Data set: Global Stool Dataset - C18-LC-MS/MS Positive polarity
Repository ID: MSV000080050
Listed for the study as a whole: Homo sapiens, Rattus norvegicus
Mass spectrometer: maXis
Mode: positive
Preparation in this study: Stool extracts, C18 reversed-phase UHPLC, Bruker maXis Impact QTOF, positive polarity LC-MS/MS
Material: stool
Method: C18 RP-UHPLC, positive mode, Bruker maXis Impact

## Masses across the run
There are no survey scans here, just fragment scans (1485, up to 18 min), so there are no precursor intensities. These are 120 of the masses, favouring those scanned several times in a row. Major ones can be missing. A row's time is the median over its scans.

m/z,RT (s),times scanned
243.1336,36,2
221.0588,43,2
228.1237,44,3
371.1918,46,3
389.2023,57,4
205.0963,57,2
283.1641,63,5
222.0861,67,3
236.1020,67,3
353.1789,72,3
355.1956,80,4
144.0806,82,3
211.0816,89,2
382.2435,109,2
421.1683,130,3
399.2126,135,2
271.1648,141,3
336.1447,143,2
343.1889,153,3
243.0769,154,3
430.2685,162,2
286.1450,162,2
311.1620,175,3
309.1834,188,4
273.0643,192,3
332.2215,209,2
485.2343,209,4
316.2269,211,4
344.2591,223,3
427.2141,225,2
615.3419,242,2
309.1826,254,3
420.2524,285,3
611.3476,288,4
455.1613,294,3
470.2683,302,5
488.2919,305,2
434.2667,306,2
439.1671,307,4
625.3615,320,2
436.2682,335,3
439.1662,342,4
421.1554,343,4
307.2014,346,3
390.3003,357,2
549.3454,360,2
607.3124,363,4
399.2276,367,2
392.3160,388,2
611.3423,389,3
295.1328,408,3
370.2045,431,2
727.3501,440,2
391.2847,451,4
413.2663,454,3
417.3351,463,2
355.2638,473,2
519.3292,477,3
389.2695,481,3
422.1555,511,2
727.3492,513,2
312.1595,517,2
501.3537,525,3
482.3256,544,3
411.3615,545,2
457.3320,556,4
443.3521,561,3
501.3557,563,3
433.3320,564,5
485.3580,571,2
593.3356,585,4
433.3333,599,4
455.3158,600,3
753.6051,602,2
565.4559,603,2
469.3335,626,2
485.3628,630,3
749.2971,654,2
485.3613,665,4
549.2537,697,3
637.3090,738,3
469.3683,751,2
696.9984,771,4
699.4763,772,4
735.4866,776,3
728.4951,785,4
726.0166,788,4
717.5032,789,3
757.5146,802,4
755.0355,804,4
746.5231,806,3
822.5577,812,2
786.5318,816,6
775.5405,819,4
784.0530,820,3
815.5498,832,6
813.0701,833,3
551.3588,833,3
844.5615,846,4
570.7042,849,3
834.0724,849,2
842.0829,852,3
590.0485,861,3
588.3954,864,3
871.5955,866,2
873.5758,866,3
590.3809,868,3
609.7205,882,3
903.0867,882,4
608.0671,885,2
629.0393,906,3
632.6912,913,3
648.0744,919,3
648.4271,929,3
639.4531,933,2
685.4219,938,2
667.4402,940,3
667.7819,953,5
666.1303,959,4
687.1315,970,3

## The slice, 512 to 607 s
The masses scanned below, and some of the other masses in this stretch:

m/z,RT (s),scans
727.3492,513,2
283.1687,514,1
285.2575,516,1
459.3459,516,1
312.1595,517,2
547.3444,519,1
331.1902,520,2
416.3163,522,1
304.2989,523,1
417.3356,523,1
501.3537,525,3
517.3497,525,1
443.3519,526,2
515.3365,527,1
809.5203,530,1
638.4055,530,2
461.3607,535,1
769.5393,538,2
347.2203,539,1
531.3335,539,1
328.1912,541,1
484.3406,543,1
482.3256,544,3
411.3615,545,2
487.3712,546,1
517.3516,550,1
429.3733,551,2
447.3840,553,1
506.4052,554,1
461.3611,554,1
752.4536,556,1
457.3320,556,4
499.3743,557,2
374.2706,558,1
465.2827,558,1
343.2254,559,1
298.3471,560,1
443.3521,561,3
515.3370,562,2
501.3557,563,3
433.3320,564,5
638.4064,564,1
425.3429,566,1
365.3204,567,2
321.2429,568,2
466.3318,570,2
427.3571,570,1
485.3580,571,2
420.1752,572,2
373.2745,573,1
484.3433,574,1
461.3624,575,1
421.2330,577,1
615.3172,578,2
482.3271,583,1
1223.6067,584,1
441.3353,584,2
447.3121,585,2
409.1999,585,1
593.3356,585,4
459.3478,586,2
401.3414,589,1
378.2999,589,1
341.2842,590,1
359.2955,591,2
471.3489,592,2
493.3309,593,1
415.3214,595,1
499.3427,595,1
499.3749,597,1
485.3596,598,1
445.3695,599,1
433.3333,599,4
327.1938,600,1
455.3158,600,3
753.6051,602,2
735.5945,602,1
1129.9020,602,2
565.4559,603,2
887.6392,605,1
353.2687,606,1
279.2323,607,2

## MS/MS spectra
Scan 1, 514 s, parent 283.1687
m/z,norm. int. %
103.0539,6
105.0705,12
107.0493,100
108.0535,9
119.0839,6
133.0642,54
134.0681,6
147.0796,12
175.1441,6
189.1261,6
The ion is C19H23O2+. Estimated probability 0.95.
Peak assignments: m/z 189.1261 C13H17O+ (C6H6O lost); m/z 147.0796 C10H11O+; m/z 133.0642 C9H9O+; m/z 107.0493 C7H7O+; m/z 105.0705 C8H9+; m/z 103.0539 C8H7+

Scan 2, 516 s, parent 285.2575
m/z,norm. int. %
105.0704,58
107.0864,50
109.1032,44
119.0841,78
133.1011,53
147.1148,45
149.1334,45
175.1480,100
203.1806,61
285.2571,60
The ion is C21H33+. Estimated probability 1.00.
Peak assignments: m/z 285.2571 precursor; m/z 203.1806 C15H23+ (C6H10 lost); m/z 175.1480 C13H19+; m/z 149.1334 C11H17+; m/z 133.1011 C10H13+; m/z 119.0841 C9H11+; m/z 107.0864 C8H11+; m/z 105.0704 C8H9+

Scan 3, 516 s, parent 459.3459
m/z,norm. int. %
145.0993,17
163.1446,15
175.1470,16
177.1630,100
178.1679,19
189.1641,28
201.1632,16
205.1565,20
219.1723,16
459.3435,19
Likely formula C29H46O4 ([M+H]+, ion C29H47O4+). Estimated probability 0.95.
Peak assignments: m/z 459.3435 precursor; m/z 219.1723 C15H23O+; m/z 201.1632 C15H21+; m/z 189.1641 C14H21+; m/z 177.1630 C13H21+; m/z 175.1470 C13H19+

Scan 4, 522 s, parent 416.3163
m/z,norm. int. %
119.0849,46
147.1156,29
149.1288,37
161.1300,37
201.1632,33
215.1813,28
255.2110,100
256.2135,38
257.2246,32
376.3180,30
The ion is C26H42NO3+. Estimated probability 0.95.
Peak assignments: m/z 257.2246 C19H29+; m/z 255.2110 C19H27+; m/z 201.1632 C15H21+; m/z 147.1156 C11H15+; m/z 119.0849 C9H11+

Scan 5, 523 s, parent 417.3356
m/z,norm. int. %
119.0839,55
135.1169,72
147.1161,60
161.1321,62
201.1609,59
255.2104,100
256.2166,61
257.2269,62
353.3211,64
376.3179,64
The ion is C27H45O3+. Estimated probability 1.00.
Peak assignments: m/z 353.3211 C26H41+ (CH2O2 + H2O lost); m/z 257.2269 C19H29+; m/z 255.2104 C19H27+; m/z 161.1321 C12H17+; m/z 147.1161 C11H15+; m/z 135.1169 C10H15+; m/z 119.0839 C9H11+
Possible structures for C27H44O3 [M+H]+ (probability): CC(C=O)CCC1OC2CC3C4CCC5CC(O)CCC5(C)C4CCC3(C)C2C1C, p=0.06; CC(C)CC=CC(C(=O)O)C1CCC2C3CCC4CC(O)CCC4(C)C3CCC12C (in silico), p=0.04; not listed, p=0.90

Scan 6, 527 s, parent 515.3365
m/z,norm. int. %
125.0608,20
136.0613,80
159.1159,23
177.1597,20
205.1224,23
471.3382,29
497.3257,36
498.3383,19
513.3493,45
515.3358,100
Neutral losses: H2O to 497.3257. Low-mass fragments fit 125.0608 C7H9O2+. No confident formula. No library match.

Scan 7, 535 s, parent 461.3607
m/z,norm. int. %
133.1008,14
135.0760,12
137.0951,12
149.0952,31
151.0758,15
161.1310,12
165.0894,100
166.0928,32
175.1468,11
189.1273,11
Ion formula probably C29H49O4+. Another ion of the same compound would help confirm this. Estimated probability 0.51.
Peak assignments: m/z 189.1273 C13H17O+; m/z 175.1468 C13H19+; m/z 165.0894 C10H13O2+; m/z 161.1310 C12H17+; m/z 151.0758 C9H11O2+; m/z 149.0952 C10H13O+; m/z 137.0951 C9H13O+; m/z 133.1008 C10H13+

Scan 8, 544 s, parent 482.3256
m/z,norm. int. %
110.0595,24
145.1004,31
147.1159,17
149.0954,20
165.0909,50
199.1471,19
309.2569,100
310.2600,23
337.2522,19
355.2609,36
Likely formula C30H43NO4 ([M+H]+, ion C30H44NO4+). Estimated probability 0.73.
Peak assignments: m/z 355.2609 C24H35O2+; m/z 337.2522 C24H33O+; m/z 309.2569 C23H33+; m/z 199.1471 C15H19+; m/z 165.0909 C10H13O2+; m/z 149.0954 C10H13O+; m/z 147.1159 C11H15+; m/z 145.1004 C11H13+; m/z 110.0595 C6H8NO+
Possible structures for C30H43NO4 [M+H]+ (probability): CC(CCC(=O)Nc1ccccc1O)C1CCC2C3CCC4CC(O)CCC4(C)C3CC(=O)C12C (in silico), p=0.07; CC(CCC(=O)Nc1ccc(O)cc1)C1CCC2C3CCC4CC(O)CCC4(C)C3CC(=O)C12C (in silico), p=0.06; not listed, p=0.87

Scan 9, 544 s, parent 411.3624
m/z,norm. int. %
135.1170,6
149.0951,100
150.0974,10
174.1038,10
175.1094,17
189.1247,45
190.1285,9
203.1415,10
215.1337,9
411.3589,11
Ion formula probably C29H47O+. This scan alone may not settle the call. Estimated probability 0.75.
Peak assignments: m/z 411.3589 precursor; m/z 203.1415 C14H19O+; m/z 149.0951 C10H13O+; m/z 135.1170 C10H15+
Possible structures for C29H46O [M+H]+ (probability): Stigmasta-4,6-dien-3-one, CCC(CCC(C)C1CCC2C3C=CC4=CC(=O)CCC4(C)C3CCC12C)C(C)C, p=0.10; CC(C)=CCCC(C)CCCC(C)=CCCC1(C)CCc2cc(C)c(C)c(C)c2O1, p=0.09; not listed, p=0.81

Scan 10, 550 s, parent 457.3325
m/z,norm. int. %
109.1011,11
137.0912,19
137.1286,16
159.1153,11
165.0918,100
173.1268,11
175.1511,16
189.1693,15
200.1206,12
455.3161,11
Ion formula probably C29H45O4+. Estimated probability 0.58.
Peak assignments: m/z 165.0918 C10H13O2+; m/z 159.1153 C12H15+; m/z 109.1011 C8H13+
Possible structures for C29H44O4 [M+H]+ (probability): CC(=CCCC(C)=CCCC1(C)CCc2c(C)c(O)c(C)c(C)c2O1)CCC=C(CO)CO, p=0.39; not listed, p=0.61

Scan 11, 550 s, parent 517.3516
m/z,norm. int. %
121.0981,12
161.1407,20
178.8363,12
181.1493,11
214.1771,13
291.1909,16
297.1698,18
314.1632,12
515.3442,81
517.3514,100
Low-mass fragments fit 161.1407 C6H17N4O+. No confident formula. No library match.

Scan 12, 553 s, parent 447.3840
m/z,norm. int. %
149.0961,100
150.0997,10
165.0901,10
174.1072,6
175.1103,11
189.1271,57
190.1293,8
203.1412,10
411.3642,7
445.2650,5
Likely formula C29H50O3 ([M+H]+, ion C29H51O3+). Estimated probability 0.93.
Peak assignments: m/z 411.3642 C29H47O+ (2 H2O lost); m/z 203.1412 C14H19O+; m/z 189.1271 C13H17O+; m/z 175.1103 C12H15O+; m/z 165.0901 C10H13O2+; m/z 149.0961 C10H13O+
Possible structures for C29H50O3 [M+H]+ (probability): 13-hydroxy-alpha-tocopherol, Cc1c(C)c2c(c(C)c1O)CCC(C)(CCCC(C)CCCC(C)CCCC(C)CO)O2, p=0.07; Cc1c(C)c2c(c(C)c1O)CCC(C)(CCCC(C)CCCC(C)CCCC(C)(C)O)O2, p=0.05; Tocopherylquinone, CC1=C(C)C(=O)C(CCC(C)(O)CCCC(C)CCCC(C)CCCC(C)C)=C(C)C1=O, p=0.03; not listed, p=0.85

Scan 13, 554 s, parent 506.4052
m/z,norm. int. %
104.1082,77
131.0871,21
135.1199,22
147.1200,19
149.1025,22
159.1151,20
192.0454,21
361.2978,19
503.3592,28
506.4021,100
Low-mass fragments fit 104.1082 C5H14NO+. Possible markers: 104.1082 (choline). No confident formula. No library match.

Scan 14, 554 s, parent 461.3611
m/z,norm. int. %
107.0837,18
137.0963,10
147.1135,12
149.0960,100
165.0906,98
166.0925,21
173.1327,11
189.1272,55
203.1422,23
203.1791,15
Ion formula probably C29H49O4+. Another ion of the same compound would help confirm this. Estimated probability 0.61.
Peak assignments: m/z 203.1791 C15H23+; m/z 203.1422 C14H19O+; m/z 189.1272 C13H17O+; m/z 173.1327 C13H17+; m/z 165.0906 C10H13O2+; m/z 149.0960 C10H13O+; m/z 137.0963 C9H13O+

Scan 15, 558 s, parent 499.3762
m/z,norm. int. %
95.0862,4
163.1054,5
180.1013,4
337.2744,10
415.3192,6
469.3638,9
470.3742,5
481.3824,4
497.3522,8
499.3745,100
[M+Na]+ of C30H52O4; best candidate, uncertain: Protopanaxatriol, CC(C)=CCCC(C)(O)C1CCC2(C)C1C(O)CC1C3(C)CCC(O)C(C)(C)C3C(O)CC12C.

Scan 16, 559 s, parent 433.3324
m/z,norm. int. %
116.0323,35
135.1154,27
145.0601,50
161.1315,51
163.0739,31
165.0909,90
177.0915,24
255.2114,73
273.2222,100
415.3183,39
Likely formula C27H44O4 ([M+H]+, ion C27H45O4+). Estimated probability 0.82.
Peak assignments: m/z 415.3183 C27H43O3+ (H2O lost); m/z 273.2222 C19H29O+; m/z 255.2114 C19H27+; m/z 177.0915 C11H13O2+; m/z 165.0909 C10H13O2+; m/z 163.0739 C10H11O2+; m/z 161.1315 C12H17+; m/z 135.1154 C10H15+
Possible structures for C27H44O4 [M+H]+ (probability): Barbourgenin, CC1C2C(CC3C4CCC5CC(O)CCC5(C)C4CCC32C)OC12CCC(CO)CO2, p=0.06; CC1COC(C2(O)OC3CC4C5CCC6CC(O)CCC6(C)C5CCC4(C)C3C2C)C1, p=0.05; CC1COC2(OC3CC4C5CCC6CC(O)CCC6(C)C5CCC4(C)C3C2C)C(O)C1, p=0.04; not listed, p=0.85

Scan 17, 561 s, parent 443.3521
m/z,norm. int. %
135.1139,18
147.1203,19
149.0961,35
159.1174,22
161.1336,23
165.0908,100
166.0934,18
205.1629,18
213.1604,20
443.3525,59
Ion formula probably C29H47O3+.

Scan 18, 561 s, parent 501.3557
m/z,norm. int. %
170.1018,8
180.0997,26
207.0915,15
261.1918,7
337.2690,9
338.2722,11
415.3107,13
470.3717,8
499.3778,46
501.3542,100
No confident formula. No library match.

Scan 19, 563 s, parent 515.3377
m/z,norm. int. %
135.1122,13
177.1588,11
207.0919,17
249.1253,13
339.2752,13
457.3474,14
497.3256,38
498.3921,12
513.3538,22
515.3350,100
Ion formula probably C29H48NaO6+. This scan alone may not settle the call.

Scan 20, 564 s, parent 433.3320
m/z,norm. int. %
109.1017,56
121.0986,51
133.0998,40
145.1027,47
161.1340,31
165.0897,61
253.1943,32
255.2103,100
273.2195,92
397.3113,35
The ion is C27H45O4+.

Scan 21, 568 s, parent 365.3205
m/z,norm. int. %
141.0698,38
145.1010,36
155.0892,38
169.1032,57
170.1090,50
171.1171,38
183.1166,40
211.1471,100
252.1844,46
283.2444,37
Ion formula probably C27H41+. This scan alone may not settle the call.

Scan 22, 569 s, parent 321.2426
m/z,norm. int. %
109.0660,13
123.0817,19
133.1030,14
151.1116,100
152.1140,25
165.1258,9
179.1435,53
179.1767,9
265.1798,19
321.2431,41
The ion is C20H33O3+. Estimated probability 1.00.
Peak assignments: m/z 321.2431 precursor; m/z 265.1798 C16H25O3+ (C4H8 lost); m/z 179.1435 C12H19O+; m/z 165.1258 C11H17O+; m/z 151.1116 C10H15O+; m/z 123.0817 C8H11O+; m/z 109.0660 C7H9O+

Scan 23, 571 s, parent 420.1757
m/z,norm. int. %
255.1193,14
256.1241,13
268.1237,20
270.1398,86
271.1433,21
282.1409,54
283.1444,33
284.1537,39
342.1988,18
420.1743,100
No confident formula. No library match.

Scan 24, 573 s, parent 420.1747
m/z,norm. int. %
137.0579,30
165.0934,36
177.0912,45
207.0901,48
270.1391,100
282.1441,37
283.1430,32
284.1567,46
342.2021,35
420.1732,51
Candidate ion formulas, none certain: C24H26N3O2S+ 0.26. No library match.

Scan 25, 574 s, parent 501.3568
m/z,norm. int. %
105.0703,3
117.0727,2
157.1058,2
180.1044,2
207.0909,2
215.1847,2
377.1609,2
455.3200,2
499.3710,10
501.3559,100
Low-mass fragments fit 105.0703 C8H9+. No confident formula. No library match.

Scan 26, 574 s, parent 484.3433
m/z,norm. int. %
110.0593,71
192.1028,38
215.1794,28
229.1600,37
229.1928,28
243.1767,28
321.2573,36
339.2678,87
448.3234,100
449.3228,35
Likely formula C30H45NO4 ([M+H]+, ion C30H46NO4+). Estimated probability 0.96.
Peak assignments: m/z 448.3234 C30H42NO2+ (2 H2O lost); m/z 339.2678 C24H35O+; m/z 321.2573 C24H33+; m/z 229.1928 C17H25+; m/z 229.1600 C16H21O+; m/z 215.1794 C16H23+; m/z 192.1028 C11H14NO2+; m/z 110.0593 C6H8NO+
Possible structures for C30H45NO4 [M+H]+ (probability): CC(CCC(=O)Nc1ccccc1O)C1CCC2C3CCC4CC(O)CCC4(C)C3CC(O)C12C (in silico), p=0.13; not listed, p=0.87

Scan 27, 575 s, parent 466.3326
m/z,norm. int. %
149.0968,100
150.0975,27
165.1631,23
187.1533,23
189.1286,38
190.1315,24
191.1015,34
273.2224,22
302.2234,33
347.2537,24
The ion is C30H44NO3+. Another ion of the same compound would help confirm this. Some main peaks are unassigned, so the spectrum may be mixed.

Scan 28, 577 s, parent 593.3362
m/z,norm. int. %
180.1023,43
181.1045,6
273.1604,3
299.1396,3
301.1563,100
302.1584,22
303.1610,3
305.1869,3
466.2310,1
The ion is C33H45N4O6+. This scan alone may not settle the call. Estimated probability 0.97.
Peak assignments: m/z 180.1023 C10H14NO2+

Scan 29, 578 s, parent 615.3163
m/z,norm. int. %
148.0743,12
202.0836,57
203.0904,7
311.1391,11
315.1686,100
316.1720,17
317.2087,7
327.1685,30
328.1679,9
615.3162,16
Likely formula C33H44N4O6 ([M+Na]+, ion C33H44N4NaO6+). Estimated probability 0.94.
Possible structures for C33H44N4O6 [M+Na]+ (probability): C=CC1=C(C)C(Cc2[nH]c(CC3=C(CCC(=O)O)C(C)C(=CC4NC(=O)C(C)C4CC)N3)c(CCC(=O)O)c2C)NC1=O, p=0.14; not listed, p=0.86

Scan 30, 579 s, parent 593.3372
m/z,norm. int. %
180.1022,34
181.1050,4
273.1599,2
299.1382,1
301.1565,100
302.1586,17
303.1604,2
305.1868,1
The ion is C33H45N4O6+. Estimated probability 0.97. Likely class: Tetrapyrroles and derivatives. This scan alone may not settle the call.
Peak assignments: m/z 180.1022 C10H14NO2+

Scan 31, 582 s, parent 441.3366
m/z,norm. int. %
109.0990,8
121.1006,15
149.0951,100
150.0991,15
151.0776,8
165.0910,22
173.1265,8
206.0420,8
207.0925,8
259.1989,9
Likely formula C29H44O3 ([M+H]+, ion C29H45O3+). Estimated probability 0.75.
Peak assignments: m/z 165.0910 C10H13O2+; m/z 149.0951 C10H13O+; m/z 121.1006 C9H13+
Possible structures for C29H44O3 [M+H]+ (probability): Vatiquinone, CC(C)=CCCC(C)=CCCC(C)=CCCC(C)(O)CCC1=C(C)C(=O)C(C)=C(C)C1=O, p=0.46; not listed, p=0.54

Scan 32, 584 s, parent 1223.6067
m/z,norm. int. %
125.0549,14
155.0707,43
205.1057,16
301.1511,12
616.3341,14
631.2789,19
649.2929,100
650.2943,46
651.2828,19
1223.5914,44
Ion formula probably C58H95O27+. Some main peaks are unassigned, so the spectrum may be mixed.

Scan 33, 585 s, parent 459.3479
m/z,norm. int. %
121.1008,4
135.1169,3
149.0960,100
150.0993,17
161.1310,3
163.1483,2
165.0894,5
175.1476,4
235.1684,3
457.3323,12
Ion formula probably C29H47O4+. Estimated probability 0.76.
Peak assignments: m/z 175.1476 C13H19+; m/z 165.0894 C10H13O2+; m/z 149.0960 C10H13O+

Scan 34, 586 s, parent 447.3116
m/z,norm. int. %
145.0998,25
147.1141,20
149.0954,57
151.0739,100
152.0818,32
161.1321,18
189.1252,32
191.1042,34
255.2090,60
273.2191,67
Ion formula probably C27H43O5+. Estimated probability 0.57.
Peak assignments: m/z 273.2191 C19H29O+; m/z 255.2090 C19H27+; m/z 161.1321 C12H17+; m/z 151.0739 C9H11O2+; m/z 149.0954 C10H13O+; m/z 145.0998 C11H13+
Possible structures for C27H42O5 [M+H]+ (probability): CC1COC2(OC3CC4C5CCC6CC(O)CCC6(C)C5CCC4(C)C3C2C)C(O)C1=O, p=0.14; not listed, p=0.86

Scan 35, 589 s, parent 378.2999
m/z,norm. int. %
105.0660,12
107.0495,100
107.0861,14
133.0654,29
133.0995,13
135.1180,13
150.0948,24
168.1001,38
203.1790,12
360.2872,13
The ion is C23H40NO3+. Estimated probability 0.99.
Peak assignments: m/z 360.2872 C23H38NO2+ (H2O lost); m/z 203.1790 C15H23+; m/z 135.1180 C10H15+; m/z 133.0654 C9H9O+; m/z 107.0861 C8H11+; m/z 107.0495 C7H7O+

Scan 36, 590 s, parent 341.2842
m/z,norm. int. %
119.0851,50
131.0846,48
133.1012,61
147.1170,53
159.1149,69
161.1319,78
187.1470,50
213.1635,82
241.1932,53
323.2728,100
The ion is C24H37O+. Estimated probability 1.00.
Peak assignments: m/z 323.2728 C24H35+ (H2O lost); m/z 241.1932 C18H25+; m/z 213.1635 C16H21+; m/z 187.1470 C14H19+; m/z 161.1319 C12H17+; m/z 147.1170 C11H15+; m/z 133.1012 C10H13+; m/z 131.0846 C10H11+; m/z 119.0851 C9H11+

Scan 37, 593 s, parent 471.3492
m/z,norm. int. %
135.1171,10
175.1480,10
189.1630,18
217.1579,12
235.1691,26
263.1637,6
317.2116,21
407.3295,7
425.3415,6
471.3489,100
Neutral formula C30H46O4 ([M+H]+); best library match enoxolone, SMILES CC1(C(=O)O)CCC2(C)CCC3(C)C(=CC(=O)C4C5(C)CCC(O)C(C)(C)C5CCC43C)C2C1. Ambiguous: CC1(C(=O)O)CCC2(C)CCC3(C)C(=C2C1)CC(=O)C1C2(C)CCC(O)C(C)(C)C2CCC13C fits too.
Peak assignments: m/z 471.3489 precursor; m/z 425.3415 C29H45O2+ (CH2O2 lost); m/z 407.3295 C29H43O+ (CH2O2 + H2O lost); m/z 317.2116 C20H29O3+; m/z 263.1637 C16H23O3+; m/z 235.1691 C15H23O2+; m/z 217.1579 C15H21O+; m/z 189.1630 C14H21+; m/z 175.1480 C13H19+; m/z 135.1171 C10H15+

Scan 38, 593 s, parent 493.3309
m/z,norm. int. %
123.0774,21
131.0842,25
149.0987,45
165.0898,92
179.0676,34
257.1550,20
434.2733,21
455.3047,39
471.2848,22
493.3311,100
Comes out with scan 37, and together they fit one molecule, C30H46O4, as [M+H]+ there and [M+Na]+ here. So this ion is probably C30H46NaO4+.

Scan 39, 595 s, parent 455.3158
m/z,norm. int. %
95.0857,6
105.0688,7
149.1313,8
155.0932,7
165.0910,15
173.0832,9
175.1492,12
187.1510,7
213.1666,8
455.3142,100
The ion is C27H44NaO4+. Another ion of the same compound would help confirm this.

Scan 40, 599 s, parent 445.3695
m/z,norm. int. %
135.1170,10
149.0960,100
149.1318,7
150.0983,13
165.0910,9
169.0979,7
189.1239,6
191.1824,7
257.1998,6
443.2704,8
Ion formula probably C29H49O3+. Estimated probability 0.77.
Peak assignments: m/z 165.0910 C10H13O2+; m/z 149.1318 C11H17+; m/z 149.0960 C10H13O+; m/z 135.1170 C10H15+

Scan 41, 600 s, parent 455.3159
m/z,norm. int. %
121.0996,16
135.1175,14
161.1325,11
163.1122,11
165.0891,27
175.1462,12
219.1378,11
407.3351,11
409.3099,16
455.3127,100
Likely formula C27H44O4 ([M+Na]+, ion C27H44NaO4+). Another ion of the same compound would help confirm this. Estimated probability 0.72.
Peak assignments: m/z 455.3127 precursor; m/z 409.3099 C26H42NaO2+ (CH2O2 lost); m/z 219.1378 C14H19O2+; m/z 165.0891 C8H14NaO2+; m/z 163.1122 C11H15O+; m/z 161.1325 C12H17+; m/z 135.1175 C10H15+

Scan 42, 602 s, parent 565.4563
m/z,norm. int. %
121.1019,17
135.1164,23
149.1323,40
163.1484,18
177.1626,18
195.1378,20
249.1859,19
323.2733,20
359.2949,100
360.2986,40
Low-mass fragments fit 163.1484 C12H19+, 149.1323 C11H17+, 121.1019 C9H13+. No confident formula. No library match.

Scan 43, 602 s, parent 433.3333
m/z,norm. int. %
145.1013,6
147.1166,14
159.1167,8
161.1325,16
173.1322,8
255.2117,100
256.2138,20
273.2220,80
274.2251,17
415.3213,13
Elutes with scan 41, and together they fit one molecule, C27H44O4, as [M+Na]+ there and [M+H]+ here. [M+H]+ of C27H44O4; a weak lead is Barbourgenin, CC1C2C(CC3C4CCC5CC(O)CCC5(C)C4CCC32C)OC12CCC(CO)CO2 or something close to it. Estimated probability 0.50.
Peak assignments: m/z 415.3213 C27H43O3+ (H2O lost); m/z 273.2220 C19H29O+; m/z 255.2117 C19H27+; m/z 173.1322 C13H17+; m/z 161.1325 C12H17+; m/z 159.1167 C12H15+; m/z 147.1166 C11H15+; m/z 145.1013 C11H13+

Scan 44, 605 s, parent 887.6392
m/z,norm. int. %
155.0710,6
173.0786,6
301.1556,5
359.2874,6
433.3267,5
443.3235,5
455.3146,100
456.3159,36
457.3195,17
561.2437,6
Appears at about the same time as scan 41, and together they fit one molecule, C27H44O4, as [M+Na]+ there and [2M+Na]+ here. So this ion is probably C54H88NaO8+.
Peak assignments: m/z 433.3267 C25H46NaO4+; m/z 173.0786 C6H14NaO4+; m/z 155.0710 C8H11O3+

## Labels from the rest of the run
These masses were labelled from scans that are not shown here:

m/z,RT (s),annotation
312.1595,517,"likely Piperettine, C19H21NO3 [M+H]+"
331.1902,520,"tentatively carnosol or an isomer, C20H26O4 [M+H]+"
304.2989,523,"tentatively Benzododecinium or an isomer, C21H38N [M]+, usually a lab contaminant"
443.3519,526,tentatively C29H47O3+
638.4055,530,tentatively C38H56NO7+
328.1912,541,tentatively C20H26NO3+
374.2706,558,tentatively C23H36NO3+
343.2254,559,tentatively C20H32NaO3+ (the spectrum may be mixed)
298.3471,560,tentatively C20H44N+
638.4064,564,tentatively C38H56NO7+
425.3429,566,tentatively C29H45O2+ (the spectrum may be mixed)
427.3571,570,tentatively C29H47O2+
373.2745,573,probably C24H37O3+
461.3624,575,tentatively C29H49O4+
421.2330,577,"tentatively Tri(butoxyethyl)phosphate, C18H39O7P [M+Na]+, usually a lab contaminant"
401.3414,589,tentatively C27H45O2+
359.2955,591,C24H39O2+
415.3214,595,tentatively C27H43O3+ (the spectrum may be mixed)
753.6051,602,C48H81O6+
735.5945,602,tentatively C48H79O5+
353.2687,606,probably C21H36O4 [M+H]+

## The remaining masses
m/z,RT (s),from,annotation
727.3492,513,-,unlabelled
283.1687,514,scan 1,C19H23O2+
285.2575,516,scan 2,C21H33+
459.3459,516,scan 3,probably C29H46O4 [M+H]+
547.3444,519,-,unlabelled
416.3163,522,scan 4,C26H42NO3+
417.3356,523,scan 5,C27H45O3+
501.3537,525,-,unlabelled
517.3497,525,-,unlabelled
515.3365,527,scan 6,unlabelled
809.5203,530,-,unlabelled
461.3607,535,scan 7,tentatively C29H49O4+
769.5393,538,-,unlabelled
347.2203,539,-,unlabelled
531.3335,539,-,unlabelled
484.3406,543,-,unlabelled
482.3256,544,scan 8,probably C30H43NO4 [M+H]+
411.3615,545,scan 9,tentatively C29H47O+
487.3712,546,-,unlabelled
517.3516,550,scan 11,unlabelled
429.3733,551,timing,probably [M+H-H2O]+ of the molecule that gives 447.3840 (C29H50O3)
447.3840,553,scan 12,probably C29H50O3 [M+H]+
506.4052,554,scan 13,unlabelled
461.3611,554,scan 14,tentatively C29H49O4+
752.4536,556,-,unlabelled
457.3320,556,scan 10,tentatively C29H45O4+
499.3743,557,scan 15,"tentatively Protopanaxatriol, C30H52O4 [M+Na]+"
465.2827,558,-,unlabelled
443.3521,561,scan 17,tentatively C29H47O3+
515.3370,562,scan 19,tentatively C29H48NaO6+
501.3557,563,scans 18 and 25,unlabelled
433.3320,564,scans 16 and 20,probably C27H44O4 [M+H]+
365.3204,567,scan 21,tentatively C27H41+
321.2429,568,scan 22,C20H33O3+
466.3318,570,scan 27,probably C30H44NO3+ (the spectrum may be mixed)
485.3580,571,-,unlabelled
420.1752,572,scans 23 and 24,unlabelled
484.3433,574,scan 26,probably C30H45NO4 [M+H]+
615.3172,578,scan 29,probably C33H44N4O6 [M+Na]+
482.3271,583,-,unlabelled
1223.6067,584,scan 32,tentatively C58H95O27+ (the spectrum may be mixed)
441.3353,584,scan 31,probably C29H44O3 [M+H]+
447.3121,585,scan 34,tentatively C27H43O5+
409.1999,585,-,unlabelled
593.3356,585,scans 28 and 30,probably C33H45N4O6+
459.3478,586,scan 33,tentatively C29H47O4+
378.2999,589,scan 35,C23H40NO3+
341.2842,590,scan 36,C24H37O+
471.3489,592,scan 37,"putatively enoxolone or an isomer, C30H46O4 [M+H]+"
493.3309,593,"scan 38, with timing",probably [M+Na]+ of the molecule that gives 471.3489 (putatively enoxolone or an isomer)
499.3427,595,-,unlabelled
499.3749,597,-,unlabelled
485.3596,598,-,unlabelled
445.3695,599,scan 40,tentatively C29H49O3+
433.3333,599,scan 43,"tentatively Barbourgenin or an isomer, C27H44O4 [M+H]+"
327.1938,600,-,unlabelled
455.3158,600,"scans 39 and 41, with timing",probably [M+Na]+ of the molecule that gives 433.3333 (tentatively Barbourgenin or an isomer)
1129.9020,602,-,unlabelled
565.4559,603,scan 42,unlabelled
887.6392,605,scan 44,probably C27H44O4 [2M+Na]+
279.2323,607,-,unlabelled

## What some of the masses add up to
- At 553 s, 2 masses probably come from one molecule, C29H50O3: 447.3840 [M+H]+ and 429.3733 [M+H-H2O]+.
- At 592 s, 2 masses probably come from one molecule, putatively enoxolone or an isomer (C30H46O4): 471.3489 [M+H]+ and 493.3309 [M+Na]+.
- At 599 s, 2 masses probably come from one molecule, tentatively Barbourgenin or an isomer (C27H44O4): 433.3333 [M+H]+ and 455.3158 [M+Na]+.